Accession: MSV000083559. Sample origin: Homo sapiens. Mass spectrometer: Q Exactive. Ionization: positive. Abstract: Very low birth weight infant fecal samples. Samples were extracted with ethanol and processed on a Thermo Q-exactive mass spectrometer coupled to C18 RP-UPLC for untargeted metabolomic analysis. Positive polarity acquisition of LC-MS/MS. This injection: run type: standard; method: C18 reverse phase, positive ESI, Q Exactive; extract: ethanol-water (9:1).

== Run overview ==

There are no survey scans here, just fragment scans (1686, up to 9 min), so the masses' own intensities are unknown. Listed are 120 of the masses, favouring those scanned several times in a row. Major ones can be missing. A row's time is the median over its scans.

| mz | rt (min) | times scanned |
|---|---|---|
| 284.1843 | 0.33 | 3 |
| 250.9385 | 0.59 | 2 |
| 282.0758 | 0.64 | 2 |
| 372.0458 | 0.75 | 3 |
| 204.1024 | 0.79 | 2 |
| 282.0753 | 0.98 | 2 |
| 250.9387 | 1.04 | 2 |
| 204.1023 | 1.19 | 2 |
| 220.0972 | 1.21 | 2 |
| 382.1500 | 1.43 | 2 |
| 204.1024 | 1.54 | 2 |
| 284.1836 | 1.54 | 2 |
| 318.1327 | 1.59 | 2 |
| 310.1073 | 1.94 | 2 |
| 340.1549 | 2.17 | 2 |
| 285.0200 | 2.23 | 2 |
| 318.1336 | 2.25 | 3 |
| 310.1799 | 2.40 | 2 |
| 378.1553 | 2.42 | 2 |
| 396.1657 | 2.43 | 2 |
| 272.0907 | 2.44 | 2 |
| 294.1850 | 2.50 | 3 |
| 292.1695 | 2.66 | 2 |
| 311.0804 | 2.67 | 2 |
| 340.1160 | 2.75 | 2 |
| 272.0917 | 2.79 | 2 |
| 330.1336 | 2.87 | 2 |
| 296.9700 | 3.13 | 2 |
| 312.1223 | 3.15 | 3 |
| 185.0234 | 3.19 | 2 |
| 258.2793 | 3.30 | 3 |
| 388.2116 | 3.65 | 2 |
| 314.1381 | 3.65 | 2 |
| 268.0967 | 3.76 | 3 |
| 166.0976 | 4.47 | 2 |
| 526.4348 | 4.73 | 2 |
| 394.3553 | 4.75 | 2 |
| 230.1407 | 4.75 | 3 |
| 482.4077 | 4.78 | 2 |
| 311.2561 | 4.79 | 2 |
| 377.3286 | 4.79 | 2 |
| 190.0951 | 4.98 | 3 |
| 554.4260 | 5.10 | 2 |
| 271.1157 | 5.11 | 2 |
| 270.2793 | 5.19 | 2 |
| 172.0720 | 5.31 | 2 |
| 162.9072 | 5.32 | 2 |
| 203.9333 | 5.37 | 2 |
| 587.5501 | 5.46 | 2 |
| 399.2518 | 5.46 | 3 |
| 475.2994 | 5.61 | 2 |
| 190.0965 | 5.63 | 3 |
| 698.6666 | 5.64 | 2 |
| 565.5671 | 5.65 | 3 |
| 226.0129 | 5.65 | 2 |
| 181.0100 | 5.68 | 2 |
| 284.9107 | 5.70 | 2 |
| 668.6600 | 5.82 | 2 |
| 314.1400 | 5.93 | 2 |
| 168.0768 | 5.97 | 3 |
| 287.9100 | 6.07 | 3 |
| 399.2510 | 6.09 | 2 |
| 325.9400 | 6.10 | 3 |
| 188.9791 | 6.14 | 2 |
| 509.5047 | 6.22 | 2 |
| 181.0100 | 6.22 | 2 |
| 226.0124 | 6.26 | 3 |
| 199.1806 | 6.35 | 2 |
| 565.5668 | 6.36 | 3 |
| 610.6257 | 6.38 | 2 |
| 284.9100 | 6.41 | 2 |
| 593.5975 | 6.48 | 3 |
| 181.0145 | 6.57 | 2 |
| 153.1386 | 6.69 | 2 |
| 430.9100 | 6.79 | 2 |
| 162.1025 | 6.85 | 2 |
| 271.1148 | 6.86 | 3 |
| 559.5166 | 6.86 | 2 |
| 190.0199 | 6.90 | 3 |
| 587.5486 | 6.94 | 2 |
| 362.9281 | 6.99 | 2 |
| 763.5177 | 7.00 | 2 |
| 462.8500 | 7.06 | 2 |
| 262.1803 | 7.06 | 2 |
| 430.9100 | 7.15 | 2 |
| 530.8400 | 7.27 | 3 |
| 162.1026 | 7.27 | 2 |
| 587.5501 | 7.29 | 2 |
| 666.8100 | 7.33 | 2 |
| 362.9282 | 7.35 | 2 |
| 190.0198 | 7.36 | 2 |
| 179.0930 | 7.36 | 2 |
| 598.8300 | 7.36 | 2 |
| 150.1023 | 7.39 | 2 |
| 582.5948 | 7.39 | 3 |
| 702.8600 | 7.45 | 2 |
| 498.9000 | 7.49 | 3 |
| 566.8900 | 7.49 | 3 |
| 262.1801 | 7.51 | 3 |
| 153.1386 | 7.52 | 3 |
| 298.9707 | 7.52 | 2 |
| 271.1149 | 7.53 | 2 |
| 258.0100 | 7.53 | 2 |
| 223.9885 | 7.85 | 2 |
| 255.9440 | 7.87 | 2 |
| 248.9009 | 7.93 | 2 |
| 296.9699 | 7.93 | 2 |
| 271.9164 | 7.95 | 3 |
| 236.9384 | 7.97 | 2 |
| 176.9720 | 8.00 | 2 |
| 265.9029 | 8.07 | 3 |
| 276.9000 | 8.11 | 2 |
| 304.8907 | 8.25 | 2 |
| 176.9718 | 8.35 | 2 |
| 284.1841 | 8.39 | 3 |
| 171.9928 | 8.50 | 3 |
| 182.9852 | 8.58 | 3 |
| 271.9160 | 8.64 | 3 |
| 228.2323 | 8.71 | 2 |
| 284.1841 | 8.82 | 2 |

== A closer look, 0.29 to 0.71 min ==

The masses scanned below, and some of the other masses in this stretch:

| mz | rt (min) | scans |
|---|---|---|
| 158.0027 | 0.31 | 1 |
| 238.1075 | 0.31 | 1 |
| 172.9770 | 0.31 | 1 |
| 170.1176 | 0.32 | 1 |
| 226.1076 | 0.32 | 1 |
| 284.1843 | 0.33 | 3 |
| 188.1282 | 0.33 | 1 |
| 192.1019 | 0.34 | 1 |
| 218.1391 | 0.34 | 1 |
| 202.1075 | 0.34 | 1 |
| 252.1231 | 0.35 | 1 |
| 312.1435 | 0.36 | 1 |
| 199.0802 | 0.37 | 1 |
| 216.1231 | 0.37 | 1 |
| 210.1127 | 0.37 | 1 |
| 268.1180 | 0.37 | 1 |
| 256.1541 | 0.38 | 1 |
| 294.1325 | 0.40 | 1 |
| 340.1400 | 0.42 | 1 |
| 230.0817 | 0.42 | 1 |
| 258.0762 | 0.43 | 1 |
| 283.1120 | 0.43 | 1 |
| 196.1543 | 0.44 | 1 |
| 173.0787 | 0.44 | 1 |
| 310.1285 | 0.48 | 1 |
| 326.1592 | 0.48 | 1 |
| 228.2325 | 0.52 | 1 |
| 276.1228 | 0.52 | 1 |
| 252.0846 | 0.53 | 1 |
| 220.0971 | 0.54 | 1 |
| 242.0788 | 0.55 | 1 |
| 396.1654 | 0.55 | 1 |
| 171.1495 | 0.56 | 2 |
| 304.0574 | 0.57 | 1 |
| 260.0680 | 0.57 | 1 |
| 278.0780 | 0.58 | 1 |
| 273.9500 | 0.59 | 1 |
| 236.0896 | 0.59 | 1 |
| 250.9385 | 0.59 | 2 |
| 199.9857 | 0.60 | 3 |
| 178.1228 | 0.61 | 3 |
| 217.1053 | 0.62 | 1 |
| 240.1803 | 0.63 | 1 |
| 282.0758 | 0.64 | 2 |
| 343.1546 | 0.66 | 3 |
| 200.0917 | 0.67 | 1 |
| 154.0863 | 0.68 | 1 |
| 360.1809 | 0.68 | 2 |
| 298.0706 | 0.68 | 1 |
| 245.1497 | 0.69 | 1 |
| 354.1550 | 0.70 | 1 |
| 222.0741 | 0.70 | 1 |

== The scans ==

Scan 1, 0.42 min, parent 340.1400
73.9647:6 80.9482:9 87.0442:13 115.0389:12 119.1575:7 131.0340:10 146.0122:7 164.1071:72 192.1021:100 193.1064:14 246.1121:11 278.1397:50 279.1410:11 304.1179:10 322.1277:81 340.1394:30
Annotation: Tentative composition C16H22NO7+. (p = 0.65).
Peak assignments:
  87.0442 C4H7O2+
  115.0389 C5H7O3+
  131.0340 C5H7O4+
  164.1071 C10H14NO+ (loss of C6H8O6)
  192.1021 C11H14NO2+ (loss of C5H8O5)
  246.1121 C14H16NO3+ (loss of C2H6O4)
  278.1397 C15H20NO4+ (loss of CH2O3)
  304.1179 C16H18NO5+ (loss of 2 H2O)
  322.1277 C16H20NO6+ (loss of H2O)
  340.1394 C16H22NO7+ precursor

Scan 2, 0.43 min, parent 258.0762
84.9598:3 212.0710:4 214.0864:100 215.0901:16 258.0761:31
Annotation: Tentative composition C14H12NO4+. (p = 0.80).
Peak assignments:
  214.0864 C13H12NO2+ (loss of CO2)
  258.0761 C14H12NO4+ precursor

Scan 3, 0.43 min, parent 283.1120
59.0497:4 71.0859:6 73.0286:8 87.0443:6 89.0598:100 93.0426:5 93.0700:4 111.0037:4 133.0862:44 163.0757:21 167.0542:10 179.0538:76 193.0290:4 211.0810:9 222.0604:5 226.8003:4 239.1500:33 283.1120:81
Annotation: Low-mass fragments fit 89.0598 C4H9O2+, 87.0443 C4H7O2+, 73.0286 C3H5O2+, 71.0859 C5H11+. Commonly read as 89.0598 (polyethylene glycol unit), though other structures fit. Formula: undetermined. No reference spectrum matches.

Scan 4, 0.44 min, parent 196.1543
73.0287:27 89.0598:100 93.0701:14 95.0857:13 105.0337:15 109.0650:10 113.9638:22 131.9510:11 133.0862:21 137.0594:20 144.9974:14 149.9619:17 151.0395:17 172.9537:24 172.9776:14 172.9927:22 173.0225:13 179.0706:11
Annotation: [M+NH4]+ of C8H18O4; a weak lead is 2-[2-(2-Ethoxyethoxy)ethoxy]ethanol, CCOCCOCCOCCO or something close to it.

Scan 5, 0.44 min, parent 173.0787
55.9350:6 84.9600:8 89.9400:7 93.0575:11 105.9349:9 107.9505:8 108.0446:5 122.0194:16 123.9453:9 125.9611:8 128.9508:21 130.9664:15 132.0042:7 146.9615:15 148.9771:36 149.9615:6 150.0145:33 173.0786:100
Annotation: Tentative composition C6H14NaO4+. A better scan would help confirm this. Much of the strong signal is not assigned to this ion.

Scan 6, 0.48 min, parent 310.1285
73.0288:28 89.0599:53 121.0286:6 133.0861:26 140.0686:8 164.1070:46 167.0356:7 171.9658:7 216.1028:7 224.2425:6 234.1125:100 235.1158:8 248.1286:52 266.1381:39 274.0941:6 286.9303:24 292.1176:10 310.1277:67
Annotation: Likely formula C15H19NO6 ([M+H]+, ion C15H20NO6+). A better scan would help confirm this. (p = 0.77).
Peak assignments:
  73.0288 C3H5O2+
  89.0599 C4H9O2+
  121.0286 C7H5O2+ (loss of C8H15NO4)
  133.0861 C6H13O3+ (loss of C9H7NO3)
  164.1070 C10H14NO+ (loss of C5H6O5)
  216.1028 C13H14NO2+ (loss of C2H6O4)
  234.1125 C13H16NO3+ (loss of C2H4O3)
  248.1286 C14H18NO3+ (loss of CH2O3)
  266.1381 C14H20NO4+ (loss of CO2)
  292.1176 C15H18NO5+ (loss of H2O)
  310.1277 C15H20NO6+ precursor

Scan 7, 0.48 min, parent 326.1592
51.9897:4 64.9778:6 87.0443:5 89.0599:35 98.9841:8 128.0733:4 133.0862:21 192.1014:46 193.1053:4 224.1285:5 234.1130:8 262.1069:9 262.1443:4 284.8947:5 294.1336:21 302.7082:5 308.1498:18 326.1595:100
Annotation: Likely formula C16H23NO6 ([M+H]+, ion C16H24NO6+). A better scan would help confirm this. (p = 0.78).
Peak assignments:
  87.0443 C4H7O2+
  89.0599 C4H9O2+
  133.0862 C6H13O3+ (loss of C10H11NO3)
  192.1014 C11H14NO2+ (loss of C5H10O4)
  224.1285 C12H18NO3+ (loss of C4H6O3)
  234.1130 C13H16NO3+ (loss of C3H8O3)
  262.1069 C14H16NO4+
  262.1443 C15H20NO3+ (loss of CH2O2 + H2O)
  294.1336 C15H20NO5+ (loss of CH4O)
  308.1498 C16H22NO5+ (loss of H2O)
  326.1595 C16H24NO6+ precursor

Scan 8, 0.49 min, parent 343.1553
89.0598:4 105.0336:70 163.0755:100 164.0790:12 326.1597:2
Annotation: Tentatively Di(propylene glycol) dibenzoate, CC(COCC(C)OC(=O)c1ccccc1)OC(=O)c1ccccc1 (C20H22O5, [M+H]+). (p = 0.61). Class: Benzene and substituted derivatives.
Peak assignments:
  105.0336 C7H5O+
  163.0755 C10H11O2+ (loss of C10H12O3)
Ranked candidates for C20H22O5 [M+H]+:
  Di(propylene glycol) dibenzoate, CC(COCC(C)OC(=O)c1ccccc1)OC(=O)c1ccccc1: 61%
  2-(2-benzoyloxypropoxy)propyl benzoate, CC(COC(=O)c1ccccc1)OCC(C)OC(=O)c1ccccc1: 11%
  3-(3-benzoyloxypropoxy)propyl benzoate, O=C(OCCCOCCCOC(=O)c1ccccc1)c1ccccc1: 10%
  2-(1-benzoyloxypropan-2-yloxy)propyl benzoate, CC(COC(=O)c1ccccc1)OC(C)COC(=O)c1ccccc1: 9%
  not listed: 9%

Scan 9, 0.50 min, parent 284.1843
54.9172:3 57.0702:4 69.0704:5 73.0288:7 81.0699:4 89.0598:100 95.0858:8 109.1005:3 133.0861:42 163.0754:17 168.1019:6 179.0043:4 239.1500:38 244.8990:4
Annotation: Low-mass fragments fit 95.0858 C7H11+, 89.0598 C4H9O2+, 73.0288 C3H5O2+, 69.0704 C5H9+. Commonly read as 89.0598 (polyethylene glycol unit), though other structures fit. Formula: undetermined. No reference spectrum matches.

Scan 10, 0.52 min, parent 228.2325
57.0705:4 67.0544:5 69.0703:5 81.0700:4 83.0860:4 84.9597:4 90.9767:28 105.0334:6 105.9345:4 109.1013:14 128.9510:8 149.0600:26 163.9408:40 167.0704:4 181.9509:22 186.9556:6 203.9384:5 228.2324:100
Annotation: Tentative composition C14H30NO+. A better scan would help confirm this. Much of the strong signal is not assigned to this ion.

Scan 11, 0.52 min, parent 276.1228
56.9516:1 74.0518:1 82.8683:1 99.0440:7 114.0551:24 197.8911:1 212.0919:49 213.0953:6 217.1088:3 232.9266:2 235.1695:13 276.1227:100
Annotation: Tentative composition C15H18NO4+. A better scan would help confirm this. (p = 0.78).
Peak assignments:
  99.0440 C5H7O2+ (loss of C10H11NO2)
  114.0551 C5H8NO2+ (loss of C10H10O2)
  212.0919 C10H14NO4+ (loss of C5H4)
  276.1227 C15H18NO4+ precursor

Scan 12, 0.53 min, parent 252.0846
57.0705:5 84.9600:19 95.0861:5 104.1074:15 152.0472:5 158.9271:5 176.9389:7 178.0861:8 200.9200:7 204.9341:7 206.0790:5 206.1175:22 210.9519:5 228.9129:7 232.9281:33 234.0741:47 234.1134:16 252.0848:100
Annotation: Tentative composition C10H15NNaO5+. This ion alone may not settle the call.

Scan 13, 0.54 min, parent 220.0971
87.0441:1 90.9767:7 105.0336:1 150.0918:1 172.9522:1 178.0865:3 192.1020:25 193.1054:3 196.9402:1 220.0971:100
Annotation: Tentative composition C12H14NO3+. (p = 0.83).
Peak assignments:
  178.0865 C10H12NO2+ (loss of C2H2O)
  192.1020 C11H14NO2+ (loss of CO)
  220.0971 C12H14NO3+ precursor

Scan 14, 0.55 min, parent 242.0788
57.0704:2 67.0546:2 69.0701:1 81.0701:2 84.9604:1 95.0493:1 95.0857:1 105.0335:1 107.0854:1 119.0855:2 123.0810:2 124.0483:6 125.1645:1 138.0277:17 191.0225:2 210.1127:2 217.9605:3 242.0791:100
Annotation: Tentative composition C12H13NNaO3+.

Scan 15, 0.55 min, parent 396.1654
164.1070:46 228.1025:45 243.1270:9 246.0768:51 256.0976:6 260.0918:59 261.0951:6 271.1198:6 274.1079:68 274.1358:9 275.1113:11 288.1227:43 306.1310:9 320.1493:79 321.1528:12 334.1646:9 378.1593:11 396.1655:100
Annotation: Tentative composition C19H26NO8+. (p = 0.65).
Peak assignments:
  164.1070 C10H14NO+
  228.1025 C14H14NO2+ (loss of C5H12O6)
  243.1270 C15H17NO2+•
  246.0768 C13H12NO4+ (loss of C6H14O4)
  260.0918 C14H14NO4+ (loss of C5H12O4)
  274.1079 C15H16NO4+ (loss of C4H10O4)
  288.1227 C16H18NO4+ (loss of C3H8O4)
  320.1493 C17H22NO5+ (loss of C2H4O3)
  334.1646 C18H24NO5+ (loss of CH2O3)
  396.1655 C19H26NO8+ precursor

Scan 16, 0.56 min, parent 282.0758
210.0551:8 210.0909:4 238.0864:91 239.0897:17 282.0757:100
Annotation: Likely formula C16H11NO4 ([M+H]+, ion C16H12NO4+). (p = 0.82).
Peak assignments:
  210.0551 C13H8NO2+ (loss of C3H4O2)
  210.0909 C14H12NO+ (loss of C2O3)
  238.0864 C15H12NO2+ (loss of CO2)
  282.0757 C16H12NO4+ precursor

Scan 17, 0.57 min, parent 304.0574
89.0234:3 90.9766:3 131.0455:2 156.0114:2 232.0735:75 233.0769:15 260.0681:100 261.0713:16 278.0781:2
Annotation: Appears at about the same time as scan 16, and the two masses fit one molecule, C16H11NO4, as [M+H]+ there and [M+Na]+ here. So this ion is probably C16H11NNaO4+.
Peak assignments:
  232.0735 C14H11NNaO+ (loss of C2O3)
  260.0681 C15H11NNaO2+ (loss of CO2)
Ranked candidates for C16H11NO4 [M+Na]+:
  O=C(O)C(=O)N1c2ccccc2CC(=O)c2ccccc21 (in silico): 6%
  O=C(O)C(=O)N1c2ccccc2C2OC2c2ccccc21 (in silico): 4%
  not listed: 90%

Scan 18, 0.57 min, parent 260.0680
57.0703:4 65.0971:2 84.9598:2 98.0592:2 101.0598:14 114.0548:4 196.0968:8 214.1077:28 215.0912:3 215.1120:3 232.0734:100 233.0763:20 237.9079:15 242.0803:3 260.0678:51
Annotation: Ion formula C12H15KNO3+; adduct and structure open. This ion alone may not settle the call. (p = 0.90).
Peak assignments:
  101.0598 C5H9O2+ (loss of C7H6KNO)
  196.0968 C10H14NO3+ (loss of C2HK)
  232.0734 C11H15KNO2+ (loss of CO)
  260.0678 C12H15KNO3+ precursor

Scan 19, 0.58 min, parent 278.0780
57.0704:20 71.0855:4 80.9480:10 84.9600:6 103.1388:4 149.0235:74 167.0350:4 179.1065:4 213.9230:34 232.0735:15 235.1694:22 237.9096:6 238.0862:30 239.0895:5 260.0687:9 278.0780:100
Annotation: Precursor loses CH2O2 to 232.0735. Low-mass fragments fit 71.0855 C5H11+, 57.0704 C4H9+. Formula: undetermined. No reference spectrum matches.

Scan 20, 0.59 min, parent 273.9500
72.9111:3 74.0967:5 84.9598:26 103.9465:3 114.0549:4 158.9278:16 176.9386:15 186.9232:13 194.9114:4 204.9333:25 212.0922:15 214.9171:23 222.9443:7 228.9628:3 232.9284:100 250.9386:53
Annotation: Likely inorganic or metal-containing ion. (p = 0.80)

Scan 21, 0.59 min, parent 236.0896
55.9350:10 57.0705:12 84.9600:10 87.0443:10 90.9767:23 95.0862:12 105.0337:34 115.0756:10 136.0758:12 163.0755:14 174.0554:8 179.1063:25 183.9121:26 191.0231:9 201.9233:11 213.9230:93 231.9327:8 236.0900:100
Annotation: Tentative composition C10H15NNaO4+. This ion alone may not settle the call.

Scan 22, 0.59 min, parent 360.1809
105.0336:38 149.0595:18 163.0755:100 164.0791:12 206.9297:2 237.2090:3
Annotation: Tentatively Di(propylene glycol) dibenzoate, CC(COCC(C)OC(=O)c1ccccc1)OC(=O)c1ccccc1 (C20H22O5, [M+NH4]+). (p = 0.62). Class: Benzene and substituted derivatives.
Peak assignments:
  105.0336 C7H5O+
  149.0595 C9H9O2+
  163.0755 C10H11O2+ (loss of C10H15NO3)
Ranked candidates for C20H22O5 [M+NH4]+:
  Di(propylene glycol) dibenzoate, CC(COCC(C)OC(=O)c1ccccc1)OC(=O)c1ccccc1: 62%
  2-(2-benzoyloxypropoxy)propyl benzoate, CC(COC(=O)c1ccccc1)OCC(C)OC(=O)c1ccccc1: 14%
  2-(1-benzoyloxypropan-2-yloxy)propyl benzoate, CC(COC(=O)c1ccccc1)OC(C)COC(=O)c1ccccc1: 6%
  3-(3-benzoyloxypropoxy)propyl benzoate, O=C(OCCCOCCCOC(=O)c1ccccc1)c1ccccc1: 4%
  not listed: 14%

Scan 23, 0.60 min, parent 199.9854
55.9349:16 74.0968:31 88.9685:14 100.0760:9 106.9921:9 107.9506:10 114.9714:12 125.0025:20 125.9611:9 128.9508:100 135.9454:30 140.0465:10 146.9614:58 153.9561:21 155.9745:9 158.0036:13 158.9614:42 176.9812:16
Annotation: Reads as iron adduct ion (FeC5H8N2O3+). (p = 0.95)

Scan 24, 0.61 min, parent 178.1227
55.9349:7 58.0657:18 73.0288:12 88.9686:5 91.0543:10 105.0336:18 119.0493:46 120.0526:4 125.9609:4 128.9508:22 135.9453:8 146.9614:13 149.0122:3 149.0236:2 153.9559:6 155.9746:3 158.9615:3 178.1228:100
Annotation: Likely formula C11H16NO ([M]+, ion C11H16NO+). (p = 0.83).
Peak assignments:
  58.0657 C3H8N+ (loss of C8H8O)
  91.0543 C7H7+ (loss of C4H9NO)
  105.0336 C7H5O+ (loss of C4H11N)
  119.0493 C8H7O+ (loss of C3H9N)
  178.1228 C11H16NO+ precursor
Ranked candidates for C11H16NO [M]+:
  trimethyl(phenacyl)azanium, C[N+](C)(C)CC(=O)c1ccccc1: 52%
  not listed: 48%

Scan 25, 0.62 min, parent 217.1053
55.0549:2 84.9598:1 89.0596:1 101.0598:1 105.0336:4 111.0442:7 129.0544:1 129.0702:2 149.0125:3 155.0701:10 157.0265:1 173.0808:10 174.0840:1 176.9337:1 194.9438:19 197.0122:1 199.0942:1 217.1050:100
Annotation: Tentative composition C9H14N4NaO+. A better scan would help confirm this.

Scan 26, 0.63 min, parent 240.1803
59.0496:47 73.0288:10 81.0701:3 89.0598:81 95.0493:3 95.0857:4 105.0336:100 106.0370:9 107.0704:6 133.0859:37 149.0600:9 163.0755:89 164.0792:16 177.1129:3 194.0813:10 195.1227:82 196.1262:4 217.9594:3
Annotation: Tentative composition C10H26NO5+.

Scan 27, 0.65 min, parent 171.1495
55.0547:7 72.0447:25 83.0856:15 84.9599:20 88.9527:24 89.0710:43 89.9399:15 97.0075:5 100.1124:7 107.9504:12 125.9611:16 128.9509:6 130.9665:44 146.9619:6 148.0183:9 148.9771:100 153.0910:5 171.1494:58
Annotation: Tentative composition C9H19N2O+. Much of the strong signal is not assigned to this ion.

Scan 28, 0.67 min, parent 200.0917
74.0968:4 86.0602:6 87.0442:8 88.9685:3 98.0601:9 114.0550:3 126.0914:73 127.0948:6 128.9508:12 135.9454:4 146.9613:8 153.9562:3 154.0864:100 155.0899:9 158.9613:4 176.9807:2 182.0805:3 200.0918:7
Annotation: Likely formula C9H13NO4 ([M+H]+, ion C9H14NO4+). (p = 0.75).
Peak assignments:
  86.0602 C4H8NO+ (loss of C5H6O3)
  87.0442 C4H7O2+ (loss of C5H7NO2)
  98.0601 C5H8NO+ (loss of C4H6O3)
  126.0914 C7H12NO+ (loss of C2H2O3)
  154.0864 C8H12NO2+ (loss of CH2O2)
  200.0918 C9H14NO4+ precursor
Ranked candidates for C9H13NO4 [M+H]+:
  4-(2,6-dioxopiperidin-1-yl)butanoic acid, O=C(O)CCCN1C(=O)CCCC1=O: 13%
  not listed: 87%

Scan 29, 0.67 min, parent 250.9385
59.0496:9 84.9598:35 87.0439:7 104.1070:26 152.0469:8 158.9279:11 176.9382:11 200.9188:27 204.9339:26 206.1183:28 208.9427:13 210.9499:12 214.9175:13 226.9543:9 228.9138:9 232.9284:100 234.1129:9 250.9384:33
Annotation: Likely inorganic or metal-containing ion. (p = 0.80)

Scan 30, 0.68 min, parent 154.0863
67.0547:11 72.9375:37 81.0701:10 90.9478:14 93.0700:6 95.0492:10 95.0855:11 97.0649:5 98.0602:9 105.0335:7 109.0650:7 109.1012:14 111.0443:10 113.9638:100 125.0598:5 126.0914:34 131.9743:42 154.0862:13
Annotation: Tentative composition C8H12NO2+. Much of the strong signal is not assigned to this ion.

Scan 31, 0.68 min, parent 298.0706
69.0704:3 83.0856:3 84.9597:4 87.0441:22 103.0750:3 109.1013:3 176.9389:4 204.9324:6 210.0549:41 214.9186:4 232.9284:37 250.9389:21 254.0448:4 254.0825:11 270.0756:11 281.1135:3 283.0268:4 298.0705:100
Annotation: Precursor loses CO to 270.0756. Low-mass fragments fit 87.0441 C4H7O2+, 83.0856 C6H11+, 69.0704 C5H9+. Formula: undetermined. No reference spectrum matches.

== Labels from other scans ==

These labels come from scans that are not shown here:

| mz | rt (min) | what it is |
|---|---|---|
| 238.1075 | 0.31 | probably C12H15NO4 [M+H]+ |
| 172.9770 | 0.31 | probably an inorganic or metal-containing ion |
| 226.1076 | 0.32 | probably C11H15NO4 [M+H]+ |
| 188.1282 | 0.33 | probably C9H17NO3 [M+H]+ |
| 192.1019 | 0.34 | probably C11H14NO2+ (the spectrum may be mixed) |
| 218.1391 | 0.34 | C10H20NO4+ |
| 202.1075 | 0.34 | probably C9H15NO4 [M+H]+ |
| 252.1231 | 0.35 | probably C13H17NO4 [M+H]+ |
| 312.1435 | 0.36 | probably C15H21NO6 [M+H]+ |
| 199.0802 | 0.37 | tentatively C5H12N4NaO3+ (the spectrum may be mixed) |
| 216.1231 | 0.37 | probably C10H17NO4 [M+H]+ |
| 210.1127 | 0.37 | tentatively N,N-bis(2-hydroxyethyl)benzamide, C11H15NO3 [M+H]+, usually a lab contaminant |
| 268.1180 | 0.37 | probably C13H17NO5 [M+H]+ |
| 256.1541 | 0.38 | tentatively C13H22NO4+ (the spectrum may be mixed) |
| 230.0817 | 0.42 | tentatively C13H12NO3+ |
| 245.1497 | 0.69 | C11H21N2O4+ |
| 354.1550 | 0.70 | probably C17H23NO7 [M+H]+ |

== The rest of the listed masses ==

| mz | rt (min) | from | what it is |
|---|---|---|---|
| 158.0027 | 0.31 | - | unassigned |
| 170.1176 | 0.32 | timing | probably [M+H-H2O]+ of the molecule that gives 188.1282 (C9H17NO3) |
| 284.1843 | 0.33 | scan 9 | unassigned |
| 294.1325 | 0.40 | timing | probably [M+H-H2O]+ of the molecule that gives 312.1435 (C15H21NO6) |
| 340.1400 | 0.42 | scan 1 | tentatively C16H22NO7+ |
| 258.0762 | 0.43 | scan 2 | tentatively C14H12NO4+ |
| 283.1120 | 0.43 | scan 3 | unassigned |
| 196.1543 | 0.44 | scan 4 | tentatively 2-[2-(2-Ethoxyethoxy)ethoxy]ethanol or an isomer, C8H18O4 [M+NH4]+, usually a lab contaminant |
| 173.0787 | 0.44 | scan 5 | tentatively C6H14NaO4+ (the spectrum may be mixed) |
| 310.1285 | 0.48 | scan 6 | probably C15H19NO6 [M+H]+ |
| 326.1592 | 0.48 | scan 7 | probably C16H23NO6 [M+H]+ |
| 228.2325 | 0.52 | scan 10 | tentatively C14H30NO+ (the spectrum may be mixed) |
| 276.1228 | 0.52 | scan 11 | tentatively C15H18NO4+ |
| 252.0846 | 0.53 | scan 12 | tentatively C10H15NNaO5+ |
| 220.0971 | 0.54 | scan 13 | tentatively C12H14NO3+ |
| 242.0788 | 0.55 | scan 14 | tentatively C12H13NNaO3+ |
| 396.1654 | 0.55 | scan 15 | tentatively C19H26NO8+ |
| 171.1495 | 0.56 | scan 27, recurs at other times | tentatively C9H19N2O+ (the spectrum may be mixed) (perhaps background, or a peak's tail) |
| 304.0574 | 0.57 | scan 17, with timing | probably [M+Na]+ of the molecule that gives 282.0758 (C16H11NO4) |
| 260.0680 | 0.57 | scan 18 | probably C12H15KNO3+ |
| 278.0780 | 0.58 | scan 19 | unassigned |
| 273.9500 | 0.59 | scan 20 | probably an inorganic or metal-containing ion |
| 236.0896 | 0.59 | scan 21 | tentatively C10H15NNaO4+ |
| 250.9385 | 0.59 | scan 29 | probably an inorganic or metal-containing ion |
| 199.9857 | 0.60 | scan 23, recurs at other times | probably an iron adduct ion (perhaps background, or a peak's tail) |
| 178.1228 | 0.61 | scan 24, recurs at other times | probably C11H16NO [M]+ (perhaps background, or a peak's tail) |
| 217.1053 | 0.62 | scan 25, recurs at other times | tentatively C9H14N4NaO+ (perhaps background, or a peak's tail) |
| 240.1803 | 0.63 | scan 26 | tentatively C10H26NO5+ |
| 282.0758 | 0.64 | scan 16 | probably C16H11NO4 [M+H]+ |
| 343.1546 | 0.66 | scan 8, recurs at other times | tentatively Di(propylene glycol) dibenzoate, C20H22O5 [M+H]+, usually a lab contaminant (perhaps background, or a peak's tail) |
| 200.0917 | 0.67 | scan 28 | probably C9H13NO4 [M+H]+ |
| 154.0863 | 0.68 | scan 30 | tentatively C8H12NO2+ (the spectrum may be mixed) |
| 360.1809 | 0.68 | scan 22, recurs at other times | tentatively Di(propylene glycol) dibenzoate, C20H22O5 [M+NH4]+, usually a lab contaminant (perhaps background, or a peak's tail) |
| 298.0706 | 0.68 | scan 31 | unassigned |
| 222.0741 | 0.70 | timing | probably [M+Na]+ of the molecule that gives 200.0917 (C9H13NO4) |

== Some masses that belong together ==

- At 0.33 min, 2 masses probably come from one molecule, C9H17NO3: 188.1282 [M+H]+ and 170.1176 [M+H-H2O]+.
- At 0.36 min, 2 masses probably come from one molecule, C15H21NO6: 312.1435 [M+H]+ and 294.1325 [M+H-H2O]+.
- At 0.64 min, 2 masses probably come from one molecule, C16H11NO4: 282.0758 [M+H]+ and 304.0574 [M+Na]+.
- At 0.67 min, 2 masses probably come from one molecule, C9H13NO4: 200.0917 [M+H]+ and 222.0741 [M+Na]+.